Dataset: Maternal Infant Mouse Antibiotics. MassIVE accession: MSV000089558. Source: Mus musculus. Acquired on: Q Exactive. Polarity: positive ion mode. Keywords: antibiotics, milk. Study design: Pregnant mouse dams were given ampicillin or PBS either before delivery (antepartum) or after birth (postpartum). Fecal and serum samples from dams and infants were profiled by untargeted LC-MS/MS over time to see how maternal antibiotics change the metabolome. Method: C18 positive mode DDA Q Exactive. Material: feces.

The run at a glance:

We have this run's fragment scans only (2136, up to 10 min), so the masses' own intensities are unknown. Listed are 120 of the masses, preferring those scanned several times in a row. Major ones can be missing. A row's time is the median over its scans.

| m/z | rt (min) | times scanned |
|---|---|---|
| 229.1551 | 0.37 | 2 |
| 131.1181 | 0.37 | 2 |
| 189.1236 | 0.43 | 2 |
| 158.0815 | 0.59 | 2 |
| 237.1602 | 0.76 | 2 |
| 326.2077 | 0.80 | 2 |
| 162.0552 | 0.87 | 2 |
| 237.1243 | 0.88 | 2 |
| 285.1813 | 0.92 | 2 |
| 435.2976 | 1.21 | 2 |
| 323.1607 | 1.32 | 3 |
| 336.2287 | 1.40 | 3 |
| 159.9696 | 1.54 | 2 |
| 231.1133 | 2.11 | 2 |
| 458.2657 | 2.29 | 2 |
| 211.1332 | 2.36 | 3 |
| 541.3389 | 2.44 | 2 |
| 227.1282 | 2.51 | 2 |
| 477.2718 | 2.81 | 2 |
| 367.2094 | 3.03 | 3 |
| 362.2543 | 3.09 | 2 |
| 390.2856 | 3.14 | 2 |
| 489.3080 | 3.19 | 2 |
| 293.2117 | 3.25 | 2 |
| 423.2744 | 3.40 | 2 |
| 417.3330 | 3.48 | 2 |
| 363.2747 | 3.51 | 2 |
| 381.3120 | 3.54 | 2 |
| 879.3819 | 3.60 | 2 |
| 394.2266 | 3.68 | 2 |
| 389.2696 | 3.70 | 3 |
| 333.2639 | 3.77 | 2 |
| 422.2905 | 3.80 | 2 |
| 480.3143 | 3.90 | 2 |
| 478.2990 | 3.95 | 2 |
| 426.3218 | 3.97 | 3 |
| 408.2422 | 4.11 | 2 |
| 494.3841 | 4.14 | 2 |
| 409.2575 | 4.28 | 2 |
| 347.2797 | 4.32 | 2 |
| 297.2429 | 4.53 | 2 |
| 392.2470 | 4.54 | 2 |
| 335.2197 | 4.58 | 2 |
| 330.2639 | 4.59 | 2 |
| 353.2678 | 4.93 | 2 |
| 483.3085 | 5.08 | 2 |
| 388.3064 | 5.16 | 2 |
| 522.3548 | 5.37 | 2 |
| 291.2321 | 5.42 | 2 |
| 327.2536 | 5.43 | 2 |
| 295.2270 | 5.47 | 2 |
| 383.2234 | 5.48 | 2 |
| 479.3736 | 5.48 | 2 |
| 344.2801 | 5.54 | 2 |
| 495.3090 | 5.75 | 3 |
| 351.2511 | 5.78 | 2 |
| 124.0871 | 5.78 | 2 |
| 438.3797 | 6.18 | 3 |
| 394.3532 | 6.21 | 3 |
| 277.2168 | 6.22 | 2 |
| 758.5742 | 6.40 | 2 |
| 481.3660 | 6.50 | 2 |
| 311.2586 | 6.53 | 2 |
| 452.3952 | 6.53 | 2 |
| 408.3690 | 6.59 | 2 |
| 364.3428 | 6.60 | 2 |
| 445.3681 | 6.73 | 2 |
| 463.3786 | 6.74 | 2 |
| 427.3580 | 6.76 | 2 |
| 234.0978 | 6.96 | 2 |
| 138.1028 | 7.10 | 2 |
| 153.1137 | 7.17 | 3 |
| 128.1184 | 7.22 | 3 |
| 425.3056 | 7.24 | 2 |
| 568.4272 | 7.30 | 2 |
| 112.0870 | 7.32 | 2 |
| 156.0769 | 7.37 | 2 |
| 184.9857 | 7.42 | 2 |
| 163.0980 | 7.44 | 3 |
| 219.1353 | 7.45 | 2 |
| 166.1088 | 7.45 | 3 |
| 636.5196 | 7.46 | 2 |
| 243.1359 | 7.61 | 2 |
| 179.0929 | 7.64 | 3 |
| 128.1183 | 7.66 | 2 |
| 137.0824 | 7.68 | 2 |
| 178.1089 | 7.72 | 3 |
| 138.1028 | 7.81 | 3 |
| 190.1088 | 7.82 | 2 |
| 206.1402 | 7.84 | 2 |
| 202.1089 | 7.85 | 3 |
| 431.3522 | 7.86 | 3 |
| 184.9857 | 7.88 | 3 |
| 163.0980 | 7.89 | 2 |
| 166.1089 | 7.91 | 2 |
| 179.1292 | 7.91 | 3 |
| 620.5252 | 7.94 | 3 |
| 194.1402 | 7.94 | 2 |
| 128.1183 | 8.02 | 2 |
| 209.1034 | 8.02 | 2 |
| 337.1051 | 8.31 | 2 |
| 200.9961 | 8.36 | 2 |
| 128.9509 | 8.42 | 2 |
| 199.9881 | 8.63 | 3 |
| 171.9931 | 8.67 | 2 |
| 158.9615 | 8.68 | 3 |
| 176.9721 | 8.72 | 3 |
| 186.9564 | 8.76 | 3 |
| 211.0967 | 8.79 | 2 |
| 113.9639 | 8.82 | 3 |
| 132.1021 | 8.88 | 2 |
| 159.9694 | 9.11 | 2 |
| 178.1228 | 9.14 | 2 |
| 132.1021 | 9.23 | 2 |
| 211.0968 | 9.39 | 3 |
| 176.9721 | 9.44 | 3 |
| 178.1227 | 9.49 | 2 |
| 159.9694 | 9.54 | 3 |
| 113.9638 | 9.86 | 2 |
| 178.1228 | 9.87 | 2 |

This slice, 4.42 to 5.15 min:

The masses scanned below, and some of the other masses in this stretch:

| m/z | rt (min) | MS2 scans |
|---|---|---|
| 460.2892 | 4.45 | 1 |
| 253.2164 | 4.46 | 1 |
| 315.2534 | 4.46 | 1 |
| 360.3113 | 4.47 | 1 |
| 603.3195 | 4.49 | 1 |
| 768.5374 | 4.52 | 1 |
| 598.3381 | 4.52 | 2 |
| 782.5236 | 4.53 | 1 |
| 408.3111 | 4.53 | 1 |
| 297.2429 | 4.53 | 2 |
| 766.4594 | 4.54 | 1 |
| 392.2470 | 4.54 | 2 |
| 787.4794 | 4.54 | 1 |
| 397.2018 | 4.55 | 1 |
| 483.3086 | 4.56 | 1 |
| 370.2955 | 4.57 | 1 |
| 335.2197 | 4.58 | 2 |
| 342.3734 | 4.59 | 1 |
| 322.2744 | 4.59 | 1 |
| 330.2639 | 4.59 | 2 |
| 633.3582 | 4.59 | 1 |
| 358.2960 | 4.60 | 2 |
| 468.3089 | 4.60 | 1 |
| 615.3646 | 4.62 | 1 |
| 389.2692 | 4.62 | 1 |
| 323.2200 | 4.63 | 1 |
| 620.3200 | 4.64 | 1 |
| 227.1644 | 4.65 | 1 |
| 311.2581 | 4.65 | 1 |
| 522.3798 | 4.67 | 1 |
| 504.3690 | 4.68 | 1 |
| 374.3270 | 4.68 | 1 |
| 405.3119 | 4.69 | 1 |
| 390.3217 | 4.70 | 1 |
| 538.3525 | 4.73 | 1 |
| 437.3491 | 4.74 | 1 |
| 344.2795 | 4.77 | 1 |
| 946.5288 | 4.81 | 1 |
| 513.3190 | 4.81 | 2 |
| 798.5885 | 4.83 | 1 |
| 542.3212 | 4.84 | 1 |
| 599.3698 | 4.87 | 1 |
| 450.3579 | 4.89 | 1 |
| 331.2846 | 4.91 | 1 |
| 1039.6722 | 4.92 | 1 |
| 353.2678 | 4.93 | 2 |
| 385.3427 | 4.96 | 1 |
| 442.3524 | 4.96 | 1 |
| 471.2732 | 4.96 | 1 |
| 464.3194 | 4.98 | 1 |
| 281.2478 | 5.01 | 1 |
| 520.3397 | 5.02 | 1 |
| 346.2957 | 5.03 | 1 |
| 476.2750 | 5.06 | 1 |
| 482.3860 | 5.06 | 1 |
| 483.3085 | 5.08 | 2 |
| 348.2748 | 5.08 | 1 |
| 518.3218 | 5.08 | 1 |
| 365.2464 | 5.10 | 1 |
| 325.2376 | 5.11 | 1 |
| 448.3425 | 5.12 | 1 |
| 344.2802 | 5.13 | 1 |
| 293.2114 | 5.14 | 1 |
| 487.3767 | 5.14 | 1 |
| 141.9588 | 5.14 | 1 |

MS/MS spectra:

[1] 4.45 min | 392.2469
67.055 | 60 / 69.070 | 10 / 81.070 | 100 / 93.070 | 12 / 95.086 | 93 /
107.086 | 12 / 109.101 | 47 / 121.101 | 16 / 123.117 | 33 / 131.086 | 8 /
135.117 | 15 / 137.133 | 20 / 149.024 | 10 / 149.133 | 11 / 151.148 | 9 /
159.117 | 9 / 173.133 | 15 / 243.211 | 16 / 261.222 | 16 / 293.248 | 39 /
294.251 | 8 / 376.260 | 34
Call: Ion C19H38NO5S+, likely [M+NH4]+ of C19H34O5S; structure open. Estimated probability 0.76.
Fragment ions: 67.055 C5H7+; 69.070 C5H9+; 81.070 C6H9+; 93.070 C7H9+; 95.086 C7H11+; 107.086 C8H11+; 109.101 C8H13+; 123.117 C9H15+; 131.086 C10H11+; 135.117 C10H15+; 137.133 C10H17+; 149.024 C8H5O3+; 149.133 C11H17+; 151.148 C11H19+; 159.117 C12H15+; 173.133 C13H17+; 243.211 C18H27+; 261.222 C18H29O+; 293.248 C19H33O2+

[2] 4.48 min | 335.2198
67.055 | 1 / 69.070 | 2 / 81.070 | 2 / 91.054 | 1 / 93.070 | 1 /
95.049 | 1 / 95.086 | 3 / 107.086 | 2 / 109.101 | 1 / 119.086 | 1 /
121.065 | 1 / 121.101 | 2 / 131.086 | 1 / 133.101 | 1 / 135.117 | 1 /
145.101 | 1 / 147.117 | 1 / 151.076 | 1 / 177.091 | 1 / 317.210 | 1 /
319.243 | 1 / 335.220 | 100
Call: Best ion formula, uncertain: C18H32NaO4+. A better scan would help confirm this. Estimated probability 0.74.
Fragment ions: 67.055 C5H7+; 69.070 C5H9+; 81.070 C6H9+; 91.054 C7H7+; 93.070 C7H9+; 95.049 C6H7O+; 95.086 C7H11+; 107.086 C8H11+; 109.101 C8H13+; 119.086 C9H11+; 121.065 C8H9O+; 131.086 C10H11+; 133.101 C10H13+; 135.117 C10H15+; 145.101 C11H13+; 147.117 C11H15+; 151.076 C9H11O2+; 177.091 C11H13O2+; 317.210 C18H30NaO3+ loss of H2O; 335.220 precursor

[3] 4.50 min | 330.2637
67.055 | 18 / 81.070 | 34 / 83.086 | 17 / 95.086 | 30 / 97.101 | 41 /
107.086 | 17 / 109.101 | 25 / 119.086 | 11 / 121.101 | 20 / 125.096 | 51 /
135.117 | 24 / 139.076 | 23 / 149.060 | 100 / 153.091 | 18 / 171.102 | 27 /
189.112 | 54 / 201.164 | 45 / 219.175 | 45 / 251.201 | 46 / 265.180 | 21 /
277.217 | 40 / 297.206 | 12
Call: Ion C18H36NO4+, likely [M+NH4]+ of C18H32O4; structure open. Estimated probability 0.76.
Fragment ions: 67.055 C5H7+; 81.070 C6H9+; 83.086 C6H11+; 95.086 C7H11+; 97.101 C7H13+; 107.086 C8H11+; 109.101 C8H13+; 119.086 C9H11+; 125.096 C8H13O+; 135.117 C10H15+; 139.076 C8H11O2+; 149.060 C9H9O2+; 153.091 C9H13O2+; 171.102 C9H15O3+ loss of C9H21NO; 189.112 C9H17O4+ loss of C9H19N; 201.164 C15H21+; 219.175 C15H23O+; 251.201 C16H27O2+; 277.217 C18H29O2+ loss of 2 H2O + NH3

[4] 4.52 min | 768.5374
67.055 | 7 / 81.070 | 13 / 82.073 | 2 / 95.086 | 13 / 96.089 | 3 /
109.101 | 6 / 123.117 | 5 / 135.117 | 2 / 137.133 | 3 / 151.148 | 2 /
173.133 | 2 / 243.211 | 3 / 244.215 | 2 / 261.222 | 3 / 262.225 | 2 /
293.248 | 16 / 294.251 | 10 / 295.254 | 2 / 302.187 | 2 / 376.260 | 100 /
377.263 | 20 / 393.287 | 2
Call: Low-mass fragments fit 109.101 C8H13+, 95.086 C7H11+, 81.070 C6H9+, 67.055 C5H7+.

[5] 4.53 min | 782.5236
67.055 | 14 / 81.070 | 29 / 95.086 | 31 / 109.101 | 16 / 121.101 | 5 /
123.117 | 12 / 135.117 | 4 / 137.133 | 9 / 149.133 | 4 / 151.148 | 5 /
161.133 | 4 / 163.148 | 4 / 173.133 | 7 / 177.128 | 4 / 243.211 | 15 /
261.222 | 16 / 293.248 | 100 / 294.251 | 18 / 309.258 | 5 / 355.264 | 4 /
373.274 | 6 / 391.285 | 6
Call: Low-mass fragments fit 173.133 C13H17+, 151.148 C11H19+, 137.133 C10H17+, 123.117 C9H15+, 109.101 C8H13+, 95.086 C7H11+, 81.070 C6H9+, 67.055 C5H7+.

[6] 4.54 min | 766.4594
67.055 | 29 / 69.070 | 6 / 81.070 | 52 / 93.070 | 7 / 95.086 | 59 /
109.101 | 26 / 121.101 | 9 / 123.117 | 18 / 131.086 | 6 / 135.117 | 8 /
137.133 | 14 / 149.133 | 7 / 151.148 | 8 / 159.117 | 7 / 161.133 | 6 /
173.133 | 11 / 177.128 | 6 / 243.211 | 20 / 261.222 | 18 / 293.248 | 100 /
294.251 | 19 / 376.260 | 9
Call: Comes out with scan 1, and the two masses fit one molecule, C19H34O5S, as [M+NH4]+ there and [2M+NH4]+ here. Going by this scan only: Low-mass fragments fit 173.133 C13H17+, 161.133 C12H17+, 159.117 C12H15+, 151.148 C11H19+, 149.133 C11H17+, 137.133 C10H17+, 135.117 C10H15+, 131.086 C10H11+, 123.117 C9H15+, 109.101 C8H13+, 95.086 C7H11+, 93.070 C7H9+, 81.070 C6H9+, 69.070 C5H9+, 67.055 C5H7+.

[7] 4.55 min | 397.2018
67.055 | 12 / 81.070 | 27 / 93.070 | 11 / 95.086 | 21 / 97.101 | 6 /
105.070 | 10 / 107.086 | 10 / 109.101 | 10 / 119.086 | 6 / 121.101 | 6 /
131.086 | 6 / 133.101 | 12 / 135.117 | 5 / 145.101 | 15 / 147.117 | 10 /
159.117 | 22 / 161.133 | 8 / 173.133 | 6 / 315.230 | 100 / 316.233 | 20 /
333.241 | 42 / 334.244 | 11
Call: Elutes with scan 1, and the two masses fit one molecule, C19H34O5S, as [M+NH4]+ there and [M+Na]+ here. Without that clue: Best ion formula, uncertain: C24H29O5+. This ion alone may not settle the call.

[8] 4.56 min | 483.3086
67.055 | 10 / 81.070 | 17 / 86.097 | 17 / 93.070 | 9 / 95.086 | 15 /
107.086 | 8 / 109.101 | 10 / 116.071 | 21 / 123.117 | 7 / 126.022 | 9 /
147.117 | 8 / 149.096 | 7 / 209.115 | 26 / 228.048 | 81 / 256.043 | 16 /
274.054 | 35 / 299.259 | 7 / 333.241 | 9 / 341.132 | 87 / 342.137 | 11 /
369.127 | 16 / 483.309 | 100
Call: Low-mass fragments fit 149.096 C10H13O+, 147.117 C11H15+, 123.117 C9H15+, 116.071 C5H10NO2+, 109.101 C8H13+, 107.086 C8H11+, 95.086 C7H11+, 93.070 C7H9+, 86.097 C5H12N+, 81.070 C6H9+, 67.055 C5H7+. Possible markers: 86.097 (leucine or isoleucine immonium).

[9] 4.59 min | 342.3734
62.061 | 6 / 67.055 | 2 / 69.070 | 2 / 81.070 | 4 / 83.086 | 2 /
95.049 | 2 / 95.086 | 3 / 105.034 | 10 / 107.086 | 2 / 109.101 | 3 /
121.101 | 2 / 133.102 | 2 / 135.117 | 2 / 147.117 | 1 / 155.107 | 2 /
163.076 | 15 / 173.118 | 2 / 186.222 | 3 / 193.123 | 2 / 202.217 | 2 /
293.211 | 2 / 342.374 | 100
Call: Best ion formula, uncertain: C22H48NO+. A better scan would help confirm this.

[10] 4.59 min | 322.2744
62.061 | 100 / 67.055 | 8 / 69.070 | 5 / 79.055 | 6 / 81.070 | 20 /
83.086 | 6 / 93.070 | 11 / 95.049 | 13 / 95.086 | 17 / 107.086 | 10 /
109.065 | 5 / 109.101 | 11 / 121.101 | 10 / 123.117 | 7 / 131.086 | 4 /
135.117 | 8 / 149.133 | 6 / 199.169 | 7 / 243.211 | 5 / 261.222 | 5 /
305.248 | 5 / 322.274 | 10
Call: Tentatively the lipid NAE 18:3 (C20H35NO2, [M+H]+). Estimated probability 0.96.
Fragment ions: 62.061 C2H8NO+; 67.055 C5H7+; 69.070 C5H9+; 79.055 C6H7+; 81.070 C6H9+; 83.086 C6H11+; 93.070 C7H9+; 95.049 C6H7O+; 95.086 C7H11+; 107.086 C8H11+; 109.065 C7H9O+; 109.101 C8H13+; 123.117 C9H15+ loss of C11H21NO2; 131.086 C10H11+; 135.117 C10H15+ loss of C10H21NO2; 149.133 C11H17+ loss of C9H19NO2; 199.169 C12H23O2+ loss of C8H13N; 243.211 C18H27+; 261.222 C18H29O+ loss of C2H7NO; 305.248 C20H33O2+ loss of NH3; 322.274 precursor

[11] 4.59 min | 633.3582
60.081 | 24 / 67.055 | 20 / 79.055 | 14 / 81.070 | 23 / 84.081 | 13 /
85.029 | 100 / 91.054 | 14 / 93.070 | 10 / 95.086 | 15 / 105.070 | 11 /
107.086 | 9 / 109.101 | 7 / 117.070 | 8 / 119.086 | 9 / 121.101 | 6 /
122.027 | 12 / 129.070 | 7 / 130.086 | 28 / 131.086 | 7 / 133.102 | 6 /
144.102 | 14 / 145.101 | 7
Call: Low-mass fragments fit 145.101 C11H13+, 144.102 C7H14NO2+, 133.102 C10H13+, 131.086 C10H11+, 130.086 C6H12NO2+, 129.070 C10H9+, 119.086 C9H11+, 117.070 C9H9+, 109.101 C8H13+, 107.086 C8H11+, 105.070 C8H9+, 95.086 C7H11+, 93.070 C7H9+, 91.054 C7H7+, 85.029 C4H5O2+, 84.081 C5H10N+, 81.070 C6H9+, 79.055 C6H7+, 67.055 C5H7+, 60.081 C3H10N+. Possible markers: 85.029 (the acylcarnitine marker). Tentative formulas, best first: C34H53N2O7S+, score 0.16.

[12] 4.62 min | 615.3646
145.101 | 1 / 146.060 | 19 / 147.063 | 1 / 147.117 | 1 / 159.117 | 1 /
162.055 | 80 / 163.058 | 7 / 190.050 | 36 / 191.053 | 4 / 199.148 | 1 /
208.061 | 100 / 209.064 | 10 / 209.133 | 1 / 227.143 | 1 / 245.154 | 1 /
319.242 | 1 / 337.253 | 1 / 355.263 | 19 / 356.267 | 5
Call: Best ion formula, uncertain: C34H51N2O8+. Estimated probability 0.65. Class: Steroids and steroid derivatives.
Fragment ions: 146.060 C9H8NO+; 162.055 C9H8NO2+; 190.050 C10H8NO3+; 208.061 C10H10NO4+; 355.263 C24H35O2+

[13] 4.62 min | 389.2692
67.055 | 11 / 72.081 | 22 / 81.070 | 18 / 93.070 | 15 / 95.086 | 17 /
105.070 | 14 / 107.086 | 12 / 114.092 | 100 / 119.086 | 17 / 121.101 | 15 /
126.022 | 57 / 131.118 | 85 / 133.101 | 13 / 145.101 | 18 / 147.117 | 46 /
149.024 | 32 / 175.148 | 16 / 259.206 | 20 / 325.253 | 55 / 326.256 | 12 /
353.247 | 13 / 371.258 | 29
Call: Ion C24H37O4+, likely [M+H]+ of C24H36O4; structure open. Estimated probability 0.71.
Structure candidates for C24H36O4 [M+H]+, most likely first: 24% 3,12-Diketocholanic acid, CC(CCC(=O)O)C1CCC2C3CCC4CC(=O)CCC4(C)C3CC(=O)C12C; 4% CC(CCC(=O)O)C1CCC2C3CCC4CCC(=O)C(=O)C4(C)C3CCC12C; 4% 3beta-Hydroxy-19-oxochol-5-en-24-oic Acid, CC(CCC(=O)O)C1CCC2C3CC=C4CC(O)CCC4(C=O)C3CCC12C; 68% not listed
Fragment ions: 67.055 C5H7+; 81.070 C6H9+; 93.070 C7H9+; 95.086 C7H11+; 105.070 C8H9+; 107.086 C8H11+; 119.086 C9H11+; 133.101 C10H13+; 145.101 C11H13+; 147.117 C11H15+; 149.024 C8H5O3+; 175.148 C13H19+; 259.206 C18H27O+ loss of C6H10O3; 325.253 C23H33O+ loss of CH2O2 + H2O; 353.247 C24H33O2+ loss of 2 H2O; 371.258 C24H35O3+ loss of H2O

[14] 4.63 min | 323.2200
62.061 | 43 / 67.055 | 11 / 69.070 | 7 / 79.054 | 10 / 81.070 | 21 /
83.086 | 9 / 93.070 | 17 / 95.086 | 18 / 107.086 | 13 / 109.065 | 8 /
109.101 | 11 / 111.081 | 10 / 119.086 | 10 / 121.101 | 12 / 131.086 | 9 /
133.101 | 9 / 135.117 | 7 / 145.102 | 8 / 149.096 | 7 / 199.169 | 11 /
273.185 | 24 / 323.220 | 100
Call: Ion C17H32NaO4+, likely [M+Na]+ of C17H32O4; structure open. Estimated probability 0.93. Class: Fatty Acyls. This ion alone may not settle the call.
Fragment ions: 67.055 C5H7+; 69.070 C5H9+; 79.054 C6H7+; 81.070 C6H9+; 83.086 C6H11+; 93.070 C7H9+; 95.086 C7H11+; 107.086 C8H11+; 109.065 C7H9O+; 109.101 C8H13+; 111.081 C7H11O+; 119.086 C9H11+; 131.086 C10H11+; 133.101 C10H13+; 135.117 C10H15+; 145.102 C11H13+; 149.096 C10H13O+; 199.169 C12H23O2+ loss of C5H9NaO2; 323.220 precursor

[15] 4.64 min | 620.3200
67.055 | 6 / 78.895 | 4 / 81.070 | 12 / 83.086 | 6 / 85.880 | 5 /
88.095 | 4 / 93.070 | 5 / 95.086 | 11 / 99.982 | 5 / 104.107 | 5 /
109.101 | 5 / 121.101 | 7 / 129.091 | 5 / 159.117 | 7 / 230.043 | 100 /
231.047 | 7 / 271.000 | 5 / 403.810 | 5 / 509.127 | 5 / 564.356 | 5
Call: Best ion formula, uncertain: C29H51NO11P+. This ion alone may not settle the call. Estimated probability 0.60.
Fragment ions: 67.055 C5H7+; 81.070 C6H9+; 83.086 C6H11+; 93.070 C7H9+; 95.086 C7H11+; 104.107 C5H14NO+; 109.101 C8H13+; 129.091 C7H13O2+; 159.117 C12H15+; 230.043 C5H13NO7P+; 271.000 C10H8O7P+

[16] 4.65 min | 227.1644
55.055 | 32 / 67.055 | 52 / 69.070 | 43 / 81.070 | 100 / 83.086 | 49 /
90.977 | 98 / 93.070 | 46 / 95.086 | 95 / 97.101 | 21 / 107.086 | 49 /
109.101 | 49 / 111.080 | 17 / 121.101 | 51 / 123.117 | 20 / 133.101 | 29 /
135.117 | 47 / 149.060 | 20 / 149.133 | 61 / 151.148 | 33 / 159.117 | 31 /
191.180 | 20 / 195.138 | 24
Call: Ion C13H23O3+, likely [M+H]+ of C13H22O3; structure open. Estimated probability 0.75.
Fragment ions: 55.055 C4H7+ loss of C9H16O3; 67.055 C5H7+ loss of C8H16O3; 69.070 C5H9+ loss of C8H14O3; 81.070 C6H9+ loss of C7H14O3; 83.086 C6H11+ loss of C7H12O3; 93.070 C7H9+ loss of C6H14O3; 95.086 C7H11+ loss of C6H12O3; 97.101 C7H13+ loss of C6H10O3; 107.086 C8H11+ loss of C5H12O3; 109.101 C8H13+ loss of C5H10O3; 111.080 C7H11O+ loss of C6H12O2; 123.117 C9H15+ loss of C4H8O3; 133.101 C10H13+; 135.117 C10H15+ loss of C3H8O3; 149.133 C11H17+ loss of C2H6O3; 151.148 C11H19+ loss of C2H4O3; 159.117 C12H15+; 195.138 C12H19O2+ loss of CH4O

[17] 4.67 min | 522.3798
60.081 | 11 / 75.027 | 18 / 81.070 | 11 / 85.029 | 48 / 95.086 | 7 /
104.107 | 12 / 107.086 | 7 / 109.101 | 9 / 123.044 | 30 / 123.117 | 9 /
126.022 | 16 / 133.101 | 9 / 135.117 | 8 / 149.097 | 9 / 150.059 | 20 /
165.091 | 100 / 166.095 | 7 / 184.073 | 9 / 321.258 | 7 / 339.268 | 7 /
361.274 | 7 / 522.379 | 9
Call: Ion C30H52NO6+, likely [M+H]+ of C30H51NO6; structure open. A better scan would help confirm this. Estimated probability 0.77.
Structure candidates for C30H51NO6 [M+H]+, most likely first: 10% C[N+](C)(C)CC(CC(=O)[O-])OC(=O)CCCCCCCCCCCCCCCCc1cc(O)cc(O)c1 (in silico); 3% CC(CCCCCCCCCCCCCCc1cc(O)cc(O)c1)C(=O)OC(CC(=O)[O-])C[N+](C)(C)C (in silico); 87% not listed
Fragment ions: 60.081 C3H10N+; 81.070 C6H9+; 85.029 C4H5O2+; 95.086 C7H11+; 104.107 C5H14NO+; 107.086 C8H11+; 109.101 C8H13+; 123.044 C7H7O2+; 123.117 C9H15+; 133.101 C10H13+; 135.117 C10H15+; 149.097 C10H13O+; 165.091 C10H13O2+; 361.274 C23H37O3+ loss of C7H15NO3; 522.379 precursor

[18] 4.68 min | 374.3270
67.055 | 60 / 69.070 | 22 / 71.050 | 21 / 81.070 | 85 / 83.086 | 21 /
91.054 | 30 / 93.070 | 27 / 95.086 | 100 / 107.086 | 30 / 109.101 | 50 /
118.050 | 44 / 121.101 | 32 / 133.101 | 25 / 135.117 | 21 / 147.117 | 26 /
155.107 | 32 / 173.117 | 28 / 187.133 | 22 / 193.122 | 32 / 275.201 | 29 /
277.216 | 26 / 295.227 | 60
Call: Best ion formula, uncertain: C21H44NO4+. Estimated probability 0.69.
Fragment ions: 67.055 C5H7+; 69.070 C5H9+; 71.050 C4H7O+; 81.070 C6H9+; 83.086 C6H11+; 91.054 C7H7+; 93.070 C7H9+; 95.086 C7H11+; 107.086 C8H11+; 109.101 C8H13+; 133.101 C10H13+; 135.117 C10H15+; 147.117 C11H15+; 155.107 C9H15O2+; 173.117 C9H17O3+; 187.133 C10H19O3+ loss of C11H25NO; 193.122 C12H17O2+

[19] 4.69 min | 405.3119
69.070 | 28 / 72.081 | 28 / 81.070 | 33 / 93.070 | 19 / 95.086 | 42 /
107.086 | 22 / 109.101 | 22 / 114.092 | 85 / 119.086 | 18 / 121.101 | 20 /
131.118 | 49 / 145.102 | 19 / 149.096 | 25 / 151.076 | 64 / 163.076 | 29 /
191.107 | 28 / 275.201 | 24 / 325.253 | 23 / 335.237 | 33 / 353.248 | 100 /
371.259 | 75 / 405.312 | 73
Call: Best ion formula, uncertain: C24H41N2O3+. This ion alone may not settle the call. Estimated probability 0.77.
Fragment ions: 69.070 C5H9+; 72.081 C4H10N+; 81.070 C6H9+; 93.070 C7H9+; 95.086 C7H11+; 107.086 C8H11+; 109.101 C8H13+; 114.092 C6H12NO+; 119.086 C9H11+; 131.118 C6H15N2O+; 145.102 C11H13+; 149.096 C10H13O+; 151.076 C9H11O2+; 163.076 C10H11O2+; 191.107 C12H15O2+; 275.201 C18H27O2+ loss of C6H14N2O; 325.253 C23H33O+; 405.312 precursor

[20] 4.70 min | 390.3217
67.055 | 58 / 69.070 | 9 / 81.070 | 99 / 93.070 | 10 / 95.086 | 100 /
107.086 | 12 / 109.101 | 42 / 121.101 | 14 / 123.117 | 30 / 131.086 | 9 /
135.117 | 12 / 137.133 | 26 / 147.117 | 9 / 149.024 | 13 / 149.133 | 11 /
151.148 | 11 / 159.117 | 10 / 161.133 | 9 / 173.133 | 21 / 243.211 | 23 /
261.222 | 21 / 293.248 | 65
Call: Best ion formula, uncertain: C21H44NO5+. Estimated probability 0.69.
Fragment ions: 67.055 C5H7+; 69.070 C5H9+; 81.070 C6H9+; 93.070 C7H9+; 95.086 C7H11+; 107.086 C8H11+; 109.101 C8H13+; 123.117 C9H15+; 131.086 C10H11+; 135.117 C10H15+; 137.133 C10H17+; 147.117 C11H15+; 149.133 C11H17+; 151.148 C11H19+; 159.117 C12H15+; 161.133 C12H17+; 173.133 C13H17+; 243.211 C18H27+; 261.222 C18H29O+; 293.248 C19H33O2+

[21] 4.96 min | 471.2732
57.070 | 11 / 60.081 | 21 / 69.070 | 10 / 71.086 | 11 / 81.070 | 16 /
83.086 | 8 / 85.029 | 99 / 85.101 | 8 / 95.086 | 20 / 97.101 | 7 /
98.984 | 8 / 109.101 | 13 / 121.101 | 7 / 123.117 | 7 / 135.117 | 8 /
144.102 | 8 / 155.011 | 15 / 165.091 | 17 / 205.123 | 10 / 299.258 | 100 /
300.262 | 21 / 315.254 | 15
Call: Likely the lipid LPG 15:0 (C21H43O9P, [M+H]+). Estimated probability 0.84.
Fragment ions: 57.070 C4H9+; 69.070 C5H9+; 71.086 C5H11+; 81.070 C6H9+; 83.086 C6H11+; 85.029 C4H5O2+; 85.101 C6H13+; 95.086 C7H11+; 97.101 C7H13+; 98.984 H4O4P+; 109.101 C8H13+; 123.117 C9H15+; 135.117 C10H15+; 155.011 C3H8O5P+; 165.091 C10H13O2+; 205.123 C13H17O2+; 299.258 C18H35O3+ loss of C3H9O6P; 315.254 C18H35O4+ loss of C3H9O5P

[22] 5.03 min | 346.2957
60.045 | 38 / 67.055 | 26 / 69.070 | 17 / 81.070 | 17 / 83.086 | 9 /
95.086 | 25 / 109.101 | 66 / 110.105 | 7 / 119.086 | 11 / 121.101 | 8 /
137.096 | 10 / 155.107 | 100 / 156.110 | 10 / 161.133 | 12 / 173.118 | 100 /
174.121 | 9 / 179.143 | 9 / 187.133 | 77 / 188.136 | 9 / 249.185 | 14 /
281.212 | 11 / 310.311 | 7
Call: Composition C19H40NO4+; not identified further. Estimated probability 0.92.
Fragment ions: 60.045 C2H6NO+; 67.055 C5H7+; 69.070 C5H9+; 81.070 C6H9+; 83.086 C6H11+; 95.086 C7H11+; 109.101 C8H13+; 119.086 C9H11+; 137.096 C9H13O+; 155.107 C9H15O2+; 161.133 C12H17+; 173.118 C9H17O3+ loss of C10H23NO; 179.143 C12H19O+; 187.133 C10H19O3+ loss of C9H21NO

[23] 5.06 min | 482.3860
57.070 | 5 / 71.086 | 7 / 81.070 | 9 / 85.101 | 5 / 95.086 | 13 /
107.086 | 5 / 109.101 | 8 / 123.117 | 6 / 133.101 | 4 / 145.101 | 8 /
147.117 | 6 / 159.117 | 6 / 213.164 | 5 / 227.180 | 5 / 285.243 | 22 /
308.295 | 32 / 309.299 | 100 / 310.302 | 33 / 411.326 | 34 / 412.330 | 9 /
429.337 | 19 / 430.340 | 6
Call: Low-mass fragments fit 159.117 C12H15+, 147.117 C11H15+, 145.101 C11H13+, 123.117 C9H15+, 109.101 C8H13+, 107.086 C8H11+, 95.086 C7H11+, 81.070 C6H9+, 71.086 C5H11+, 57.070 C4H9+.

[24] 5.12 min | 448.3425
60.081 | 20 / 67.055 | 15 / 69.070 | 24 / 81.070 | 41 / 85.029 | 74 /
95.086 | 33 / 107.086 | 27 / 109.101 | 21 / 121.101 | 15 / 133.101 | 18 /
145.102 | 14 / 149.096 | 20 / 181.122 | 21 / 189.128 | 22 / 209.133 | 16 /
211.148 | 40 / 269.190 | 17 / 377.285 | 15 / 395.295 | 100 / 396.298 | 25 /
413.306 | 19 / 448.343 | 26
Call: Best ion formula, uncertain: C27H46NO4+. Estimated probability 0.70.
Fragment ions: 67.055 C5H7+; 69.070 C5H9+; 81.070 C6H9+; 85.029 C4H5O2+; 95.086 C7H11+; 107.086 C8H11+; 109.101 C8H13+; 133.101 C10H13+; 145.102 C11H13+; 149.096 C10H13O+; 181.122 C11H17O2+; 189.128 C13H17O+; 209.133 C16H17+; 211.148 C16H19+; 377.285 C27H37O+; 395.295 C27H39O2+ loss of 2 H2O + NH3; 413.306 C27H41O3+ loss of H2O + NH3; 448.343 precursor

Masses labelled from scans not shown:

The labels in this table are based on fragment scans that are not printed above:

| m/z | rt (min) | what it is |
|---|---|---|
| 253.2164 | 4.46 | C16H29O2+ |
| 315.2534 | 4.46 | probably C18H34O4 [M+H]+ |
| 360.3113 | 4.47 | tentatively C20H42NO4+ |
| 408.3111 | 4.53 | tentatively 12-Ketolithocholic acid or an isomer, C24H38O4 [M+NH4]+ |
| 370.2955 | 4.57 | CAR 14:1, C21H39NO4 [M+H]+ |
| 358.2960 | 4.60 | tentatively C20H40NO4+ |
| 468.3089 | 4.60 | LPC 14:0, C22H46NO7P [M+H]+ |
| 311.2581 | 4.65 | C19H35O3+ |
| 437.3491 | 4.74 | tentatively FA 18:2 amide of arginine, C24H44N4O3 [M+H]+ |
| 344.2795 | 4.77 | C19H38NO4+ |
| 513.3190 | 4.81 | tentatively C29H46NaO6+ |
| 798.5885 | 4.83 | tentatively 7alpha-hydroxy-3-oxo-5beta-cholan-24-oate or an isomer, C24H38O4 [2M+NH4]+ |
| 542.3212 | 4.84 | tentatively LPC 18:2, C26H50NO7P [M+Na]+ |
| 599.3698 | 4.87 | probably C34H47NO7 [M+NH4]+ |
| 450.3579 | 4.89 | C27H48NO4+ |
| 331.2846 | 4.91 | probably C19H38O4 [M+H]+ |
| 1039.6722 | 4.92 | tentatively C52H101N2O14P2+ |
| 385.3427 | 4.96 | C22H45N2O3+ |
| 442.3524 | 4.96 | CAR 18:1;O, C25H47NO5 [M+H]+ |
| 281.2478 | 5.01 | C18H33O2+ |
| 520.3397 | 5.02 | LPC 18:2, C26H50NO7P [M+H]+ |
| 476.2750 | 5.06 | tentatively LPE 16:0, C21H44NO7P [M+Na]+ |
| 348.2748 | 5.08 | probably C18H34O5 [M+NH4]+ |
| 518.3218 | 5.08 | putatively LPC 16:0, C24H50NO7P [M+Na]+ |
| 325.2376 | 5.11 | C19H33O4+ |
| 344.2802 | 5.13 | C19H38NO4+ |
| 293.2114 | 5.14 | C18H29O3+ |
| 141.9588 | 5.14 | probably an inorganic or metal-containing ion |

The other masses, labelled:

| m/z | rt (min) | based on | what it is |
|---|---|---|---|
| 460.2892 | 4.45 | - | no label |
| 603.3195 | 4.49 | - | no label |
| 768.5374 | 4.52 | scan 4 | no label |
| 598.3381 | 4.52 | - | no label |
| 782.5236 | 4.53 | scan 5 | no label |
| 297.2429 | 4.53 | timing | probably [M+H-H2O]+ of the molecule that gives 315.2534 (C18H34O4) |
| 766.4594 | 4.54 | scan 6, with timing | probably [2M+NH4]+ of the molecule that gives 392.2470 (C19H34O5S) |
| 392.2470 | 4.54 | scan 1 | probably C19H34O5S [M+NH4]+ |
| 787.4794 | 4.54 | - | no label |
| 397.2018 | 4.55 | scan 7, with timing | tentatively C24H29O5+, though it may just be [M+Na]+ of the molecule that gives 392.2470 (C19H34O5S) |
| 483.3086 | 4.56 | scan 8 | no label |
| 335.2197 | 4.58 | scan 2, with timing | probably [M+Na]+ of the molecule that gives 330.2639 (C18H32O4) |
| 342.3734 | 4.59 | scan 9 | tentatively C22H48NO+ |
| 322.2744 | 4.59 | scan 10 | tentatively NAE 18:3, C20H35NO2 [M+H]+ |
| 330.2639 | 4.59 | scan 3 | probably C18H32O4 [M+NH4]+ |
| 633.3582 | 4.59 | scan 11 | no label |
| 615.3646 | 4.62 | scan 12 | tentatively C34H51N2O8+ |
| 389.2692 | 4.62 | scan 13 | probably C24H36O4 [M+H]+ |
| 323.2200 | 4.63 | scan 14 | probably C17H32O4 [M+Na]+ |
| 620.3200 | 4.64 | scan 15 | tentatively C29H51NO11P+ |
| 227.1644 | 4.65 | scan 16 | probably C13H22O3 [M+H]+ |
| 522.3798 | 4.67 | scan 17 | probably C30H51NO6 [M+H]+ |
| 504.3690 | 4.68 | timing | probably [M+H-H2O]+ of the molecule that gives 522.3798 (C30H51NO6) |
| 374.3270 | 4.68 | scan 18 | tentatively C21H44NO4+ |
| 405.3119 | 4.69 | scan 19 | tentatively C24H41N2O3+ |
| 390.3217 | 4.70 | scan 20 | tentatively C21H44NO5+ |
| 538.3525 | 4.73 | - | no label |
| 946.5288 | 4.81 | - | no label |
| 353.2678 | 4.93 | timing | probably [M+Na]+ of the molecule that gives 331.2846 (C19H38O4) |
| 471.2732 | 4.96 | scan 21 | likely LPG 15:0, C21H43O9P [M+H]+ |
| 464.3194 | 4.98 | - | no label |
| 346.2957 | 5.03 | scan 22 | C19H40NO4+ |
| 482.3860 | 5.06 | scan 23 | no label |
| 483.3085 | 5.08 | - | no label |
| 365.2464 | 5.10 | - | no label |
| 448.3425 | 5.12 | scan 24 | tentatively C27H46NO4+ |
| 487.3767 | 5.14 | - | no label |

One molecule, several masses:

- At 4.46 min, 2 masses probably come from one molecule, C18H34O4: 315.2534 [M+H]+ and 297.2429 [M+H-H2O]+.
- At 4.54 min, 2 masses probably come from one molecule, C19H34O5S: 392.2470 [M+NH4]+ and 766.4594 [2M+NH4]+.
- At 4.59 min, 2 masses probably come from one molecule, C18H32O4: 330.2639 [M+NH4]+ and 335.2197 [M+Na]+.
- At 4.67 min, 2 masses probably come from one molecule, C30H51NO6: 522.3798 [M+H]+ and 504.3690 [M+H-H2O]+.
- At 4.91 min, 2 masses probably come from one molecule, C19H38O4: 331.2846 [M+H]+ and 353.2678 [M+Na]+.